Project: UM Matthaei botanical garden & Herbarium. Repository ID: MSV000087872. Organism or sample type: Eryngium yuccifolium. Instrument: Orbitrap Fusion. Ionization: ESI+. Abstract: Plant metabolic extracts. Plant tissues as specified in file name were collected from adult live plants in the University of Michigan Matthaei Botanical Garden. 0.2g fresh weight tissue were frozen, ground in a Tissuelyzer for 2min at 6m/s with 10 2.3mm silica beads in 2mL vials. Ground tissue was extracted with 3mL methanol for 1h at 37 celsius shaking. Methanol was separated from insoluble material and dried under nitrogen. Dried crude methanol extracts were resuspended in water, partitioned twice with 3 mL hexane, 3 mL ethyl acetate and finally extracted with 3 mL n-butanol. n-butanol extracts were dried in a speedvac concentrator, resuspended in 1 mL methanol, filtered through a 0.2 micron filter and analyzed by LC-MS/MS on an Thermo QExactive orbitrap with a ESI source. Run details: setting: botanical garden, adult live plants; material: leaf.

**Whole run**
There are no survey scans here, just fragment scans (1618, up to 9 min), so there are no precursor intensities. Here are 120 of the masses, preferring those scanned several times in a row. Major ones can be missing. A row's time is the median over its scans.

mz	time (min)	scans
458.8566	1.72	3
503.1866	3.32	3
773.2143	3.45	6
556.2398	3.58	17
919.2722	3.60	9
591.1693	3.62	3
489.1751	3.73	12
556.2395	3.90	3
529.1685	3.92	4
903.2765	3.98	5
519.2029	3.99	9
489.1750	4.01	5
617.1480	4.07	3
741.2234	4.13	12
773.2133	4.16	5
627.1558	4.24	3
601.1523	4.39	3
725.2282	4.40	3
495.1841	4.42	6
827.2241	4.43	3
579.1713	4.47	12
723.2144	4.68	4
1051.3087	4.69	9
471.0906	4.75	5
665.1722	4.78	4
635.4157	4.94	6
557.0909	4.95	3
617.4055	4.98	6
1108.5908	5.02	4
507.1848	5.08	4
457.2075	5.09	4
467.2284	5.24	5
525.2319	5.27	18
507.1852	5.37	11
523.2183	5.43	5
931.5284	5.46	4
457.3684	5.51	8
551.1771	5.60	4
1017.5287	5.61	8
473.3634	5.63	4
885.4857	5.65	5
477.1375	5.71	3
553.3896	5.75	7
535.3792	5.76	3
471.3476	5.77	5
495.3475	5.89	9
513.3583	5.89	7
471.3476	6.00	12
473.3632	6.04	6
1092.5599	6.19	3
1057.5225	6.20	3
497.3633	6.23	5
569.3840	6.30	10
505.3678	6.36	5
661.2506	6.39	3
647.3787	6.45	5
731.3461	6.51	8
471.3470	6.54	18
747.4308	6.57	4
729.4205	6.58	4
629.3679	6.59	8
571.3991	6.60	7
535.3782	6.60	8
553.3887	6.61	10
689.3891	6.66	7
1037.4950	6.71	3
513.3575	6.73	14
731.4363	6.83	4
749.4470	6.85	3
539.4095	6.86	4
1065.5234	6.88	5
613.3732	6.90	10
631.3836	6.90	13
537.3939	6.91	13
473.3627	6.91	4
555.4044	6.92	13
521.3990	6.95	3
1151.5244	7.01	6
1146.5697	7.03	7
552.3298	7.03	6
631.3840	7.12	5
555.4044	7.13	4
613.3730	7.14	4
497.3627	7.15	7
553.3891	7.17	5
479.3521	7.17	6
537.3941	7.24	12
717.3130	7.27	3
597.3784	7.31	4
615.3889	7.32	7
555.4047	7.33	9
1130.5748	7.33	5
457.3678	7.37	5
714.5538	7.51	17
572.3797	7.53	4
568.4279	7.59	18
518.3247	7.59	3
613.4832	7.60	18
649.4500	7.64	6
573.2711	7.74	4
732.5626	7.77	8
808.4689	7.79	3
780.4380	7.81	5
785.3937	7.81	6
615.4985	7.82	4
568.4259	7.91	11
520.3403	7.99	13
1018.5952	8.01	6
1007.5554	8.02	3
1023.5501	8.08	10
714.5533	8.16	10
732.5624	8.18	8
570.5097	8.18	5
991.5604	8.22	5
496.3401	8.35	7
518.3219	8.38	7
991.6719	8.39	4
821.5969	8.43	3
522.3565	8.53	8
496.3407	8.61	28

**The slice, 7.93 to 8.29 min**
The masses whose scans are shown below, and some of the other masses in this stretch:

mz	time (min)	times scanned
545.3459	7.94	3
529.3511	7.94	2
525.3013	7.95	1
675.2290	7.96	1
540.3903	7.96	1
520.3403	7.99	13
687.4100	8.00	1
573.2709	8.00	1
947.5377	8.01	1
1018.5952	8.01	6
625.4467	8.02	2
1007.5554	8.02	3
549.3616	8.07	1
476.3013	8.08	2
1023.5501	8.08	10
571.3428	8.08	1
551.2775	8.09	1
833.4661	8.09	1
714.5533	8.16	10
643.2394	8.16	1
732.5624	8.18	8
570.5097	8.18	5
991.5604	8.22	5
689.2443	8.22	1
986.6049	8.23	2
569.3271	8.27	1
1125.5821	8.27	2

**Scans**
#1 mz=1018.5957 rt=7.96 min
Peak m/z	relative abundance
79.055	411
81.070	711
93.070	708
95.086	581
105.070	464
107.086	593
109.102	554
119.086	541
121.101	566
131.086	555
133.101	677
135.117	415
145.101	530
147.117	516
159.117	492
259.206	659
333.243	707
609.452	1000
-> Low-mass fragments fit 159.117 C12H15+, 147.117 C11H15+, 145.101 C11H13+, 135.117 C10H15+, 133.101 C10H13+, 131.086 C10H11+, 121.101 C9H13+, 119.086 C9H11+, 109.102 C8H13+, 107.086 C8H11+, 105.070 C8H9+, 95.086 C7H11+, 93.070 C7H9+, 81.070 C6H9+, 79.055 C6H7+. Formula: undetermined. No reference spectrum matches.

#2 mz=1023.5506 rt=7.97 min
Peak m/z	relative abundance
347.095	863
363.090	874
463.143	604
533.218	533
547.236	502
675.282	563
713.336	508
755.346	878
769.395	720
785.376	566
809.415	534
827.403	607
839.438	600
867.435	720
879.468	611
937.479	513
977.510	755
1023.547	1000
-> Losses from the precursor: C2H6O to 977.510. Formula: undetermined. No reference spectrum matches.

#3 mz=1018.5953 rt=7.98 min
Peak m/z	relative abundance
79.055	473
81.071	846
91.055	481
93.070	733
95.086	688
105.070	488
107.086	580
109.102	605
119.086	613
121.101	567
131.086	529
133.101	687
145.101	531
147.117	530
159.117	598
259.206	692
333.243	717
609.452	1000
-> Low-mass fragments fit 159.117 C12H15+, 147.117 C11H15+, 145.101 C11H13+, 133.101 C10H13+, 131.086 C10H11+, 121.101 C9H13+, 119.086 C9H11+, 109.102 C8H13+, 107.086 C8H11+, 105.070 C8H9+, 95.086 C7H11+, 93.070 C7H9+, 91.055 C7H7+, 81.071 C6H9+, 79.055 C6H7+. Formula: undetermined. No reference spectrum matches.

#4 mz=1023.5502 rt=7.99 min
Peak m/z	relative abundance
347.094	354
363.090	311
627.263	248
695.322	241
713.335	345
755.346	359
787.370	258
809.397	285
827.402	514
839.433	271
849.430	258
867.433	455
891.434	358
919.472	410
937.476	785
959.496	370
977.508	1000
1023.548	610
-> Losses from the precursor: C2H6O to 977.508. Formula: undetermined. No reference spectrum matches.

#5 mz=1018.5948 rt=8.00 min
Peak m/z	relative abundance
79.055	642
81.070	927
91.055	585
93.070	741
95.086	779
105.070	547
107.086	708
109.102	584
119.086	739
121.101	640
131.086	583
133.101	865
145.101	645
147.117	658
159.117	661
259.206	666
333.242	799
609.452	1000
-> Low-mass fragments fit 159.117 C12H15+, 147.117 C11H15+, 145.101 C11H13+, 133.101 C10H13+, 131.086 C10H11+, 121.101 C9H13+, 119.086 C9H11+, 109.102 C8H13+, 107.086 C8H11+, 105.070 C8H9+, 95.086 C7H11+, 93.070 C7H9+, 91.055 C7H7+, 81.070 C6H9+, 79.055 C6H7+. Formula: undetermined. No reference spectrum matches.

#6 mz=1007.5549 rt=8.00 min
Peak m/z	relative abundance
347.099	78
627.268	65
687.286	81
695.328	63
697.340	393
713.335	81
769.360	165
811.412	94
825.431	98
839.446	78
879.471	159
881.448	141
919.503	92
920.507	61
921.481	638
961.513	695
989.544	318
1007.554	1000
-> Losses from the precursor: H2O to 989.544, C2H6O to 961.513. Formula: undetermined. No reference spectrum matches.

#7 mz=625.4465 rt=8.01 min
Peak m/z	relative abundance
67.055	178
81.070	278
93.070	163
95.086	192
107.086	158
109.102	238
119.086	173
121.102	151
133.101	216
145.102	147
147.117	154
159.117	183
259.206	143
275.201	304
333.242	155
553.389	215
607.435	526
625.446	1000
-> Best ion formula, uncertain: C39H61O6+. Estimated probability 0.81.
Assigned peaks:
- 67.055: C5H7+
- 81.070: C6H9+
- 93.070: C7H9+
- 95.086: C7H11+
- 107.086: C8H11+
- 109.102: C8H13+
- 119.086: C9H11+
- 121.102: C9H13+
- 133.101: C10H13+
- 145.102: C11H13+
- 147.117: C11H15+
- 159.117: C12H15+
- 259.206: C18H27O+
- 275.201: C18H27O2+
- 333.242: C21H33O3+
- 553.389: C35H53O5+ (C4H8O lost)
- 625.446: C39H61O6+ (precursor)

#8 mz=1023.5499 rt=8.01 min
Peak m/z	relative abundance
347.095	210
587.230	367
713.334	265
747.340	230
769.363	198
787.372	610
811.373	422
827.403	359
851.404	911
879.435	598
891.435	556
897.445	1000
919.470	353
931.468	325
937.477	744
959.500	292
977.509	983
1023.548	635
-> Losses from the precursor: C2H6O to 977.509. Formula: undetermined. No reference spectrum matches.

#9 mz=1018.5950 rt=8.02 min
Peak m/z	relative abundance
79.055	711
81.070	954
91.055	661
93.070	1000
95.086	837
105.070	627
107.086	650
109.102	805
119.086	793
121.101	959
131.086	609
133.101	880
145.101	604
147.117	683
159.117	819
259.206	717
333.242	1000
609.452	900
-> Low-mass fragments fit 159.117 C12H15+, 147.117 C11H15+, 145.101 C11H13+, 133.101 C10H13+, 131.086 C10H11+, 121.101 C9H13+, 119.086 C9H11+, 109.102 C8H13+, 107.086 C8H11+, 105.070 C8H9+, 95.086 C7H11+, 93.070 C7H9+, 91.055 C7H7+, 81.070 C6H9+, 79.055 C6H7+. Formula: undetermined. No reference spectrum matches.

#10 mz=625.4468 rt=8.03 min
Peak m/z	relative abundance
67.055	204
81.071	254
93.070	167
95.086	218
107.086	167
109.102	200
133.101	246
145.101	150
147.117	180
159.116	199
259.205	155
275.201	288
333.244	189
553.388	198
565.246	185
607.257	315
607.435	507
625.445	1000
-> Best ion formula, uncertain: C39H61O6+. Estimated probability 0.81.
Assigned peaks:
- 67.055: C5H7+
- 81.071: C6H9+
- 93.070: C7H9+
- 95.086: C7H11+
- 107.086: C8H11+
- 109.102: C8H13+
- 133.101: C10H13+
- 145.101: C11H13+
- 147.117: C11H15+
- 275.201: C18H27O2+
- 333.244: C21H33O3+
- 607.435: C39H59O5+ (H2O lost)
- 625.445: C39H61O6+ (precursor)

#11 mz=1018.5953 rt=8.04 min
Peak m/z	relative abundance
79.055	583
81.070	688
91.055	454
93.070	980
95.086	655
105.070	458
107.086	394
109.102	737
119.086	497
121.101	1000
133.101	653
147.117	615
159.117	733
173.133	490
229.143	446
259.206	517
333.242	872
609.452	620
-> Low-mass fragments fit 173.133 C13H17+, 159.117 C12H15+, 147.117 C11H15+, 133.101 C10H13+, 121.101 C9H13+, 119.086 C9H11+, 109.102 C8H13+, 107.086 C8H11+, 105.070 C8H9+, 95.086 C7H11+, 93.070 C7H9+, 91.055 C7H7+, 81.070 C6H9+, 79.055 C6H7+. Formula: undetermined. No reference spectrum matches. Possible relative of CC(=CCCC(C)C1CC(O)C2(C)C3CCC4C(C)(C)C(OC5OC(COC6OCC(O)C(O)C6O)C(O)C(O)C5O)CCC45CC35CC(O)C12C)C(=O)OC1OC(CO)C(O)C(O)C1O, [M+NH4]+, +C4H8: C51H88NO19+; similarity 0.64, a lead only.

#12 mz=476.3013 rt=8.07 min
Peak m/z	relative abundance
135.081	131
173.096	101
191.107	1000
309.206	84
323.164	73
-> [M+NH4]+ of C27H38O6, probably CCCCOCCOCC(O)COc1ccc(C(C)(C)c2ccc(OCC3CO3)cc2)cc1. Estimated probability 0.78. Likely class: Benzene and substituted derivatives.
Assigned peaks:
- 135.081: C9H11O+
- 173.096: C12H13O+
- 191.107: C12H15O2+ (*C(C)(C)c1ccc(OCC2CO2)cc1)
- 309.206: C18H29O4+ (*C(C)(C)c1ccc(OCC(O)COCCOCCCC)cc1)
Ranked candidates for C27H38O6 [M+NH4]+:
- CCCCOCCOCC(O)COc1ccc(C(C)(C)c2ccc(OCC3CO3)cc2)cc1: 0.78
- other: 0.22

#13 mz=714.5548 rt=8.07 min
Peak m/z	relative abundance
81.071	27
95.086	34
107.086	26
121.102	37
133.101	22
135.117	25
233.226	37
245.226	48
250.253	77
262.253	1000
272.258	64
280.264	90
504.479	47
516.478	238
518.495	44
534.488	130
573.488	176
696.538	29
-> A weak lead: HexCer 34:2;O3, C40H75NO9, [M+H]+. Estimated probability 0.63.
Assigned peaks:
- 245.226: C18H29+
- 250.253: C17H32N+
- 262.253: C18H32N+
- 272.258: C16H34NO2+
- 280.264: C18H34NO+
- 504.479: C33H62NO2+
- 516.478: C34H62NO2+ (C6H14O7 lost)
- 518.495: C34H64NO2+ (C6H12O7 lost)
- 534.488: C34H64NO3+ (C6H12O6 lost)
- 573.488: C37H65O4+

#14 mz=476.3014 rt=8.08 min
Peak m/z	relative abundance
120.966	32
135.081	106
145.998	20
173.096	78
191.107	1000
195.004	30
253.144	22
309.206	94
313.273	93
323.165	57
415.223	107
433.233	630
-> [M+NH4]+ of C27H38O6, probably CCCCOCCOCC(O)COc1ccc(C(C)(C)c2ccc(OCC3CO3)cc2)cc1. Estimated probability 0.73.
Assigned peaks:
- 135.081: C9H11O+
- 173.096: C12H13O+
- 191.107: C12H15O2+ (*C(C)(C)c1ccc(OCC2CO2)cc1)
- 309.206: C18H29O4+ (*C(C)(C)c1ccc(OCC(O)COCCOCCCC)cc1)
Ranked candidates for C27H38O6 [M+NH4]+:
- CCCCOCCOCC(O)COc1ccc(C(C)(C)c2ccc(OCC3CO3)cc2)cc1: 0.73
- other: 0.27

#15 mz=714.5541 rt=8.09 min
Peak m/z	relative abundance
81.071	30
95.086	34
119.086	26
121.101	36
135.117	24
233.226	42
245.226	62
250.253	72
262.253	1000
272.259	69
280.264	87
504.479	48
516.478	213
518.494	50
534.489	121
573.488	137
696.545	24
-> A weak lead: HexCer 34:2;O3, C40H75NO9, [M+H]+. Estimated probability 0.63.
Assigned peaks:
- 233.226: C17H29+
- 245.226: C18H29+
- 250.253: C17H32N+
- 262.253: C18H32N+
- 272.259: C16H34NO2+
- 280.264: C18H34NO+
- 504.479: C33H62NO2+
- 516.478: C34H62NO2+ (C6H14O7 lost)
- 518.494: C34H64NO2+ (C6H12O7 lost)
- 534.489: C34H64NO3+ (C6H12O6 lost)
- 573.488: C37H65O4+

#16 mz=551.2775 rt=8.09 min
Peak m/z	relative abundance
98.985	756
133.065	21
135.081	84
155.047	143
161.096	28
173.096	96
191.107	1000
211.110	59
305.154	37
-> Ion C29H44O8P+, likely [M+H]+ of C29H43O8P; structure open. Estimated probability 0.91.
Assigned peaks:
- 98.985: H4O4P+
- 135.081: C9H11O+
- 155.047: C4H12O4P+
- 173.096: C12H13O+
- 191.107: C12H15O2+
- 211.110: C8H20O4P+
Ranked candidates for C29H43O8P [M+H]+:
- CCCCOP(=O)(OCCCC)OCC(O)COc1ccc(C(C)(C)c2ccc(OCC3CO3)cc2)cc1 (in silico): 0.20
- other: 0.80

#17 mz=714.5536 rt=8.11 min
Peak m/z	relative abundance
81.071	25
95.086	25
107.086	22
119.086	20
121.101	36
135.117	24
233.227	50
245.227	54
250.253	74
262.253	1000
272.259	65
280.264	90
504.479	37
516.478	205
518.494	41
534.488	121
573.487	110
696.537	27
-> A weak lead: HexCer 34:2;O3, C40H75NO9, [M+H]+. Estimated probability 0.63.
Assigned peaks:
- 233.227: C17H29+
- 245.227: C18H29+
- 250.253: C17H32N+
- 262.253: C18H32N+
- 272.259: C16H34NO2+
- 280.264: C18H34NO+
- 516.478: C34H62NO2+ (C6H14O7 lost)
- 518.494: C34H64NO2+ (C6H12O7 lost)
- 534.488: C34H64NO3+ (C6H12O6 lost)

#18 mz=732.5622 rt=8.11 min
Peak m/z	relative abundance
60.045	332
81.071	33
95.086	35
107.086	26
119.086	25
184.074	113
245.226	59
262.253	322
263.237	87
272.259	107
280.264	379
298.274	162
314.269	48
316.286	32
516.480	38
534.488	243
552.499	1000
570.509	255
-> Ion C40H78NO10+, likely [M+H]+ of C40H77NO10; structure open. Estimated probability 0.99. Likely class: Sphingolipids.
Assigned peaks:
- 60.045: C2H6NO+
- 262.253: C18H32N+
- 263.237: C18H31O+
- 272.259: C16H34NO2+
- 280.264: C18H34NO+
- 298.274: C18H36NO2+
- 314.269: C18H36NO3+
- 534.488: C34H64NO3+ (C6H14O7 lost)
- 552.499: C34H66NO4+ (C6H12O6 lost)
- 570.509: C34H68NO5+ (C6H10O5 lost)

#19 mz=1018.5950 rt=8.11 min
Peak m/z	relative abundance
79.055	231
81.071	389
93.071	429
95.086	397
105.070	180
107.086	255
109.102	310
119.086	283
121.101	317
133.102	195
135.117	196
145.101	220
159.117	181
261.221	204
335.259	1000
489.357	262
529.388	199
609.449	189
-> Best ion formula, uncertain: C51H88NO19+. Estimated probability 0.63.
Assigned peaks:
- 79.055: C6H7+
- 81.071: C6H9+
- 93.071: C7H9+
- 95.086: C7H11+
- 105.070: C8H9+
- 107.086: C8H11+
- 109.102: C8H13+
- 119.086: C9H11+
- 121.101: C9H13+
- 133.102: C10H13+
- 135.117: C10H15+
- 145.101: C11H13+
- 159.117: C12H15+
- 335.259: C21H35O3+

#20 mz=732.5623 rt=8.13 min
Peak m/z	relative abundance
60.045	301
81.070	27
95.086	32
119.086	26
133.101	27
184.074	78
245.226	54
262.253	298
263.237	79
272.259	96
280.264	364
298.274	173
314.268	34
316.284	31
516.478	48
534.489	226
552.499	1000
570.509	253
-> Ion C40H78NO10+, likely [M+H]+ of C40H77NO10; structure open. Estimated probability 0.99. Likely class: Sphingolipids.
Assigned peaks:
- 60.045: C2H6NO+
- 245.226: C18H29+
- 262.253: C18H32N+
- 263.237: C18H31O+
- 272.259: C16H34NO2+
- 280.264: C18H34NO+
- 298.274: C18H36NO2+
- 534.489: C34H64NO3+ (C6H14O7 lost)
- 552.499: C34H66NO4+ (C6H12O6 lost)
- 570.509: C34H68NO5+ (C6H10O5 lost)

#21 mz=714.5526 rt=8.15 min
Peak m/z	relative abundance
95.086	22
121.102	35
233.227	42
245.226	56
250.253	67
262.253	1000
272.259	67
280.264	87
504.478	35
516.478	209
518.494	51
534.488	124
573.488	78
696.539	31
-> A weak lead: HexCer 34:2;O3, C40H75NO9, [M+H]+. Estimated probability 0.63.
Assigned peaks:
- 233.227: C17H29+
- 245.226: C18H29+
- 250.253: C17H32N+
- 262.253: C18H32N+
- 272.259: C16H34NO2+
- 280.264: C18H34NO+
- 516.478: C34H62NO2+ (C6H14O7 lost)
- 518.494: C34H64NO2+ (C6H12O7 lost)
- 534.488: C34H64NO3+ (C6H12O6 lost)
- 573.488: C37H65O4+

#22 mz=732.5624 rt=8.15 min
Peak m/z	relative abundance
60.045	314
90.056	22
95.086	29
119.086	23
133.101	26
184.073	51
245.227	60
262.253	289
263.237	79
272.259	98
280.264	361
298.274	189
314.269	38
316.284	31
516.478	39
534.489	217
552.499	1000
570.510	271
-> Ion C40H78NO10+, likely [M+H]+ of C40H77NO10; structure open. Estimated probability 0.99. Likely class: Sphingolipids.
Assigned peaks:
- 60.045: C2H6NO+
- 245.227: C18H29+
- 262.253: C18H32N+
- 263.237: C18H31O+
- 272.259: C16H34NO2+
- 280.264: C18H34NO+
- 298.274: C18H36NO2+
- 534.489: C34H64NO3+ (C6H14O7 lost)
- 552.499: C34H66NO4+ (C6H12O6 lost)
- 570.510: C34H68NO5+ (C6H10O5 lost)

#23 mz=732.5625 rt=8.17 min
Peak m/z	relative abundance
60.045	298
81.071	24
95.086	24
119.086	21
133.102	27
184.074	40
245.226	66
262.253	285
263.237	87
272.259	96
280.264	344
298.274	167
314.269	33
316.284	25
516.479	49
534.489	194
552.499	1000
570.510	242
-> Ion C40H78NO10+, likely [M+H]+ of C40H77NO10; structure open. Estimated probability 0.99. Likely class: Sphingolipids.
Assigned peaks:
- 60.045: C2H6NO+
- 245.226: C18H29+
- 262.253: C18H32N+
- 263.237: C18H31O+
- 272.259: C16H34NO2+
- 280.264: C18H34NO+
- 298.274: C18H36NO2+
- 534.489: C34H64NO3+ (C6H14O7 lost)
- 552.499: C34H66NO4+ (C6H12O6 lost)
- 570.510: C34H68NO5+ (C6H10O5 lost)

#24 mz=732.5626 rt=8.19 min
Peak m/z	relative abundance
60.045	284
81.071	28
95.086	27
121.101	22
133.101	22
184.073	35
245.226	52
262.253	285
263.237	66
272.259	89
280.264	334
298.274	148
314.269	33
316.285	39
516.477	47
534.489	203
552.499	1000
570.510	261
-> Ion C40H78NO10+, likely [M+H]+ of C40H77NO10; structure open. Estimated probability 0.99.
Assigned peaks:
- 60.045: C2H6NO+
- 262.253: C18H32N+
- 263.237: C18H31O+
- 272.259: C16H34NO2+
- 280.264: C18H34NO+
- 298.274: C18H36NO2+
- 534.489: C34H64NO3+ (C6H14O7 lost)
- 552.499: C34H66NO4+ (C6H12O6 lost)
- 570.510: C34H68NO5+ (C6H10O5 lost)

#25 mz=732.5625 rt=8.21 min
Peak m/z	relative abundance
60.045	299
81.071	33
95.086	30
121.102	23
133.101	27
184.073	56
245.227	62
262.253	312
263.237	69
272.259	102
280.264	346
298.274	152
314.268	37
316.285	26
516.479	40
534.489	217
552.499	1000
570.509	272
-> Ion C40H78NO10+, likely [M+H]+ of C40H77NO10; structure open. Estimated probability 0.99. Likely class: Sphingolipids.
Assigned peaks:
- 60.045: C2H6NO+
- 245.227: C18H29+
- 262.253: C18H32N+
- 263.237: C18H31O+
- 272.259: C16H34NO2+
- 280.264: C18H34NO+
- 298.274: C18H36NO2+
- 534.489: C34H64NO3+ (C6H14O7 lost)
- 552.499: C34H66NO4+ (C6H12O6 lost)
- 570.509: C34H68NO5+ (C6H10O5 lost)

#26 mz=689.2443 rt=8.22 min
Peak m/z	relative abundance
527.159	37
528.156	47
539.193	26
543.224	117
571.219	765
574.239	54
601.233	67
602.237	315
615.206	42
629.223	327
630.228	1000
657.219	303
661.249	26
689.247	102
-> Losses from the precursor: CH4O to 657.219, C2H4O2 to 629.223. Formula: undetermined. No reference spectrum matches.

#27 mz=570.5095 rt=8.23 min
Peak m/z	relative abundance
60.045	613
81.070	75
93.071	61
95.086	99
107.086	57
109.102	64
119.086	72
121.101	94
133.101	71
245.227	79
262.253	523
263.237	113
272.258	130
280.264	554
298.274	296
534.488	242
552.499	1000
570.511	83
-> Ion C34H68NO5+, likely [M+H]+ of C34H67NO5; structure open. Estimated probability 1.00.
Assigned peaks:
- 60.045: C2H6NO+
- 81.070: C6H9+
- 93.071: C7H9+
- 95.086: C7H11+
- 107.086: C8H11+
- 109.102: C8H13+
- 119.086: C9H11+
- 121.101: C9H13+
- 133.101: C10H13+
- 245.227: C18H29+
- 262.253: C18H32N+
- 263.237: C18H31O+
- 272.258: C16H34NO2+
- 280.264: C18H34NO+
- 298.274: C18H36NO2+
- 534.488: C34H64NO3+ (2 H2O lost)
- 552.499: C34H66NO4+ (H2O lost)
- 570.511: C34H68NO5+ (precursor)

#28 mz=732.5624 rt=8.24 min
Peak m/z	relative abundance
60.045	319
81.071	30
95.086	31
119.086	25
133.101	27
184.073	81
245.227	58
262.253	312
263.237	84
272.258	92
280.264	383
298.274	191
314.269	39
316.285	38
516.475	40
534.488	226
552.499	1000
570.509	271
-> Ion C40H78NO10+, likely [M+H]+ of C40H77NO10; structure open. Estimated probability 0.99. Likely class: Sphingolipids.
Assigned peaks:
- 60.045: C2H6NO+
- 245.227: C18H29+
- 262.253: C18H32N+
- 263.237: C18H31O+
- 280.264: C18H34NO+
- 298.274: C18H36NO2+
- 534.488: C34H64NO3+ (C6H14O7 lost)
- 552.499: C34H66NO4+ (C6H12O6 lost)
- 570.509: C34H68NO5+ (C6H10O5 lost)

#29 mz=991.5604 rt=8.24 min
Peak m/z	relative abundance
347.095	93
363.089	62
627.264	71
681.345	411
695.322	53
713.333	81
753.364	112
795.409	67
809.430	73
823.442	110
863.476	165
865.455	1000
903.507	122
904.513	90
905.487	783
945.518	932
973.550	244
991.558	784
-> Losses from the precursor: H2O to 973.550, C2H6O to 945.518. Formula: undetermined. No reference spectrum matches.

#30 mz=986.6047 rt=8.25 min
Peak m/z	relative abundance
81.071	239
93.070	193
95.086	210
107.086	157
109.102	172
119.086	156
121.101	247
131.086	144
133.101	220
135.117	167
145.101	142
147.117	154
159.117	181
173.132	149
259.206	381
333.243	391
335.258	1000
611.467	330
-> Low-mass fragments fit 173.132 C13H17+, 147.117 C11H15+, 145.101 C11H13+, 135.117 C10H15+, 133.101 C10H13+, 131.086 C10H11+, 121.101 C9H13+, 119.086 C9H11+, 109.102 C8H13+, 107.086 C8H11+, 95.086 C7H11+, 93.070 C7H9+, 81.071 C6H9+. Formula: undetermined. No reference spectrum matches.

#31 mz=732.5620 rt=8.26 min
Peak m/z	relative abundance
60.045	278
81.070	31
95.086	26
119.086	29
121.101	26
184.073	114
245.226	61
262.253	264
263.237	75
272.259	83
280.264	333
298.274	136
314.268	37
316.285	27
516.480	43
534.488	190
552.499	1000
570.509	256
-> Ion C40H78NO10+, likely [M+H]+ of C40H77NO10; structure open. Estimated probability 0.99.
Assigned peaks:
- 60.045: C2H6NO+
- 262.253: C18H32N+
- 272.259: C16H34NO2+
- 280.264: C18H34NO+
- 298.274: C18H36NO2+
- 534.488: C34H64NO3+ (C6H14O7 lost)
- 552.499: C34H66NO4+ (C6H12O6 lost)
- 570.509: C34H68NO5+ (C6H10O5 lost)

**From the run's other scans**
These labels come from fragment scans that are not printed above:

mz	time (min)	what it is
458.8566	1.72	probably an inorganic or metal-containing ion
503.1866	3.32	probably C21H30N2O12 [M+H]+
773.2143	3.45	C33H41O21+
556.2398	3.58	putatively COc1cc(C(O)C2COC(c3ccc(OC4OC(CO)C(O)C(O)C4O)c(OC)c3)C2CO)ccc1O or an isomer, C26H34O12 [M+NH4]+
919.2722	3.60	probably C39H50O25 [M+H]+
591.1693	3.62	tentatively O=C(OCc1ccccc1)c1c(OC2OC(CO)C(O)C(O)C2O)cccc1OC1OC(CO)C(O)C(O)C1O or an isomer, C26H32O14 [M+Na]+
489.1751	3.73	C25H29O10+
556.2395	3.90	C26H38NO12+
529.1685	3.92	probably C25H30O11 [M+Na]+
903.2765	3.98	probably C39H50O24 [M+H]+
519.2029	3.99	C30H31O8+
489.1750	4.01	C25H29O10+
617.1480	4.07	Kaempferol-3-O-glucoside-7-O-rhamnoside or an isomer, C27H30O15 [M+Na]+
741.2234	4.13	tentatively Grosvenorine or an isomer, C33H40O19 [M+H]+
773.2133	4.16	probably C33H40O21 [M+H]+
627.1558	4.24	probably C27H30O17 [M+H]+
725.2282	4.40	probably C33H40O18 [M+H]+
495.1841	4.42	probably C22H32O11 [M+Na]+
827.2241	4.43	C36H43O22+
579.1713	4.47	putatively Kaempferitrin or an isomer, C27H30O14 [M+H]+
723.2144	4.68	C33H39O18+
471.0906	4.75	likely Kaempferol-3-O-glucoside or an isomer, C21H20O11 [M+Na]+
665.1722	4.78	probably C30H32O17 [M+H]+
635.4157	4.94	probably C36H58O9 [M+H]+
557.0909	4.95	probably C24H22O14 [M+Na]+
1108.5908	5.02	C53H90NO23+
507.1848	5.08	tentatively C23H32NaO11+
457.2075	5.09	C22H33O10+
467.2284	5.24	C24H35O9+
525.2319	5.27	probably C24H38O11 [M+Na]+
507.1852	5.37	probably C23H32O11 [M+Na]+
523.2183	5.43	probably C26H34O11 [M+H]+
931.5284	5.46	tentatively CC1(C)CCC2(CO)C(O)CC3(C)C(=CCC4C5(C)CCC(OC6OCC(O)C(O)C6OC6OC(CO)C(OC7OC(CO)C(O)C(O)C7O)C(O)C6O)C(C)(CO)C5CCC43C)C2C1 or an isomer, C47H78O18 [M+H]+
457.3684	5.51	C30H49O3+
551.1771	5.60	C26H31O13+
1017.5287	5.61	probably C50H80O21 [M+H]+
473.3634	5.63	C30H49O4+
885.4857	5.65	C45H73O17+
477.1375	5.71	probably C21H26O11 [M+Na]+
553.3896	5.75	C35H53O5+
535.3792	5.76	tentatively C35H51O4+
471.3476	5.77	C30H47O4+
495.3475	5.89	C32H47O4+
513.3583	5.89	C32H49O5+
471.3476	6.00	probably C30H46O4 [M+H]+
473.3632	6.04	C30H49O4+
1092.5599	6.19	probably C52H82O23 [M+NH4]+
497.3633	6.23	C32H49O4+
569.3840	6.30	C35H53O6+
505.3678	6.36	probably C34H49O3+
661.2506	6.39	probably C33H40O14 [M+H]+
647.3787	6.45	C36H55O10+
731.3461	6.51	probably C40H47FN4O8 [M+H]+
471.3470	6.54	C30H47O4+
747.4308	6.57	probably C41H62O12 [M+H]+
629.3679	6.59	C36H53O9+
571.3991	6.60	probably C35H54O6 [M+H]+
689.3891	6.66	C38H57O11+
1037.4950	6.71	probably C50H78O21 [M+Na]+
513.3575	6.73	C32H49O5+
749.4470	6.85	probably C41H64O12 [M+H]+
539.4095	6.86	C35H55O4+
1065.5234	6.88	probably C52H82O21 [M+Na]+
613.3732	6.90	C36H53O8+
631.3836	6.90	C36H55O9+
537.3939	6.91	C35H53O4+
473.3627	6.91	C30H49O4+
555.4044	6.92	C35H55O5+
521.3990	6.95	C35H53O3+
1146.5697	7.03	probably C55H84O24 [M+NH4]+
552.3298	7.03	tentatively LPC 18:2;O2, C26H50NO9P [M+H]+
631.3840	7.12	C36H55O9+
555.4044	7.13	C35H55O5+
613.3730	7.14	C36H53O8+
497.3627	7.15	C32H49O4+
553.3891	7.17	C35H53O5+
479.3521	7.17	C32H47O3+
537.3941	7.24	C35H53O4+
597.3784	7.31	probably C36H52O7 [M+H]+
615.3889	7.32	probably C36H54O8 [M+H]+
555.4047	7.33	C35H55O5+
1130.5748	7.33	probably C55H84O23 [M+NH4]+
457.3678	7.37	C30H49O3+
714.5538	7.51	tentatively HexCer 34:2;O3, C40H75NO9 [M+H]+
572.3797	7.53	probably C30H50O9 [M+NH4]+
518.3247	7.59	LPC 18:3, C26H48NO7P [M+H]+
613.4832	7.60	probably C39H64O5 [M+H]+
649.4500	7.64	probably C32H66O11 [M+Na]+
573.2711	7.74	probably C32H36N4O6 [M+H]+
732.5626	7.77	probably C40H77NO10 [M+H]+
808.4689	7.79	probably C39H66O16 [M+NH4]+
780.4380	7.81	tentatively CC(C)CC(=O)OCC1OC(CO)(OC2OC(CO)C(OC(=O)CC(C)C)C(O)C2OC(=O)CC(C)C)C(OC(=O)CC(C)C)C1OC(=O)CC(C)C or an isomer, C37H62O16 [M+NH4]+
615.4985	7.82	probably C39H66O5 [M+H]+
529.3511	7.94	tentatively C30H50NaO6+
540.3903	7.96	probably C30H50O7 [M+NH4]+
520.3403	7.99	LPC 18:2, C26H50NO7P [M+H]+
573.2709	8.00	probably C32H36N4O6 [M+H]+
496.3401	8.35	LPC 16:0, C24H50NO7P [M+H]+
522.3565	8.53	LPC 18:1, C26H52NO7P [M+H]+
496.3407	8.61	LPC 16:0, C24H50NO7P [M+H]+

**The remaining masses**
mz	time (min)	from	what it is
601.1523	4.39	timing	probably [M+Na]+ of the molecule that gives 579.1713 (putatively Kaempferitrin or an isomer)
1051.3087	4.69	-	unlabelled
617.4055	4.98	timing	probably [M+H-H2O]+ of the molecule that gives 635.4157 (C36H58O9)
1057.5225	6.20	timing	probably [M+H-H2O]+ of the molecule that gives 1092.5599 (C52H82O23)
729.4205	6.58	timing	probably [M+H-H2O]+ of the molecule that gives 747.4308 (C41H62O12)
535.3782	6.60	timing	probably [M+H-2H2O]+ of the molecule that gives 571.3991 (C35H54O6)
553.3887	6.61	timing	probably [M+H-H2O]+ of the molecule that gives 571.3991 (C35H54O6)
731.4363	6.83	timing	probably [M+H-H2O]+ of the molecule that gives 749.4470 (C41H64O12)
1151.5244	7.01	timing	probably [M+Na]+ of the molecule that gives 1146.5697 (C55H84O24)
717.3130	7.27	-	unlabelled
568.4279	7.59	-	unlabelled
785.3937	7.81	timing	probably [M+Na]+ of the molecule that gives 780.4380 (C37H62O16)
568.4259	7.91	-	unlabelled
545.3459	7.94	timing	probably [M+Na]+ of the molecule that gives 540.3903 (C30H50O7)
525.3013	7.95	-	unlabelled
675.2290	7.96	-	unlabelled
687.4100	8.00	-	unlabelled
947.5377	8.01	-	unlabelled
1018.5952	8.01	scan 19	tentatively C51H88NO19+
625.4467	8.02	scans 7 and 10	tentatively C39H61O6+
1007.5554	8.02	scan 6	unlabelled
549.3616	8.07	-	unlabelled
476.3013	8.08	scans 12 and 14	likely CCCCOCCOCC(O)COc1ccc(C(C)(C)c2ccc(OCC3CO3)cc2)cc1, C27H38O6 [M+NH4]+, usually a lab contaminant
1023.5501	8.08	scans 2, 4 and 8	unlabelled
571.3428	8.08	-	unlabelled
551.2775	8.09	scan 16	probably C29H43O8P [M+H]+
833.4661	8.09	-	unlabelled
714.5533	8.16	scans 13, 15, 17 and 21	tentatively HexCer 34:2;O3, C40H75NO9 [M+H]+
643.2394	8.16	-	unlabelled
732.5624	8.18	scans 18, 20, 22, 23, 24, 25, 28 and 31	probably C40H77NO10 [M+H]+
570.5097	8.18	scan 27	probably C34H67NO5 [M+H]+
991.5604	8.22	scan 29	unlabelled
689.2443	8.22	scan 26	unlabelled
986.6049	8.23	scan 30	unlabelled
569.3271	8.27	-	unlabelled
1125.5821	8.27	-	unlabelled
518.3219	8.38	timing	probably [M+Na]+ of the molecule that gives 496.3401 (LPC 16:0)
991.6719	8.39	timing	probably [2M+H]+ of the molecule that gives 496.3401 (LPC 16:0)
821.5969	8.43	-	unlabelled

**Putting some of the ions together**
- At 4.47 min, 2 masses probably come from one molecule, putatively Kaempferitrin or an isomer (C27H30O14): 579.1713 [M+H]+ and 601.1523 [M+Na]+.
- At 4.94 min, 2 masses probably come from one molecule, C36H58O9: 635.4157 [M+H]+ and 617.4055 [M+H-H2O]+.
- At 6.19 min, 2 masses probably come from one molecule, C52H82O23: 1092.5599 [M+NH4]+ and 1057.5225 [M+H-H2O]+.
- At 6.57 min, 2 masses probably come from one molecule, C41H62O12: 747.4308 [M+H]+ and 729.4205 [M+H-H2O]+.
- At 6.60 min, 3 masses probably come from one molecule, C35H54O6: 571.3991 [M+H]+, 553.3887 [M+H-H2O]+ and 535.3782 [M+H-2H2O]+.
- At 6.85 min, 2 masses probably come from one molecule, C41H64O12: 749.4470 [M+H]+ and 731.4363 [M+H-H2O]+.
- At 7.03 min, 2 masses probably come from one molecule, C55H84O24: 1146.5697 [M+NH4]+ and 1151.5244 [M+Na]+.
- At 7.81 min, 2 masses probably come from one molecule, tentatively CC(C)CC(=O)OCC1OC(CO)(OC2OC(CO)C(OC(=O)CC(C)C)C(O)C2OC(=O)CC(C)C)C(OC(=O)CC(C)C)C1OC(=O)CC(C)C or an isomer (C37H62O16): 780.4380 [M+NH4]+ and 785.3937 [M+Na]+.
- At 7.96 min, 2 masses probably come from one molecule, C30H50O7: 540.3903 [M+NH4]+ and 545.3459 [M+Na]+.
- At 8.35 min, 3 masses probably come from one molecule, LPC 16:0 (C24H50NO7P): 496.3401 [M+H]+, 518.3219 [M+Na]+ and 991.6719 [2M+H]+.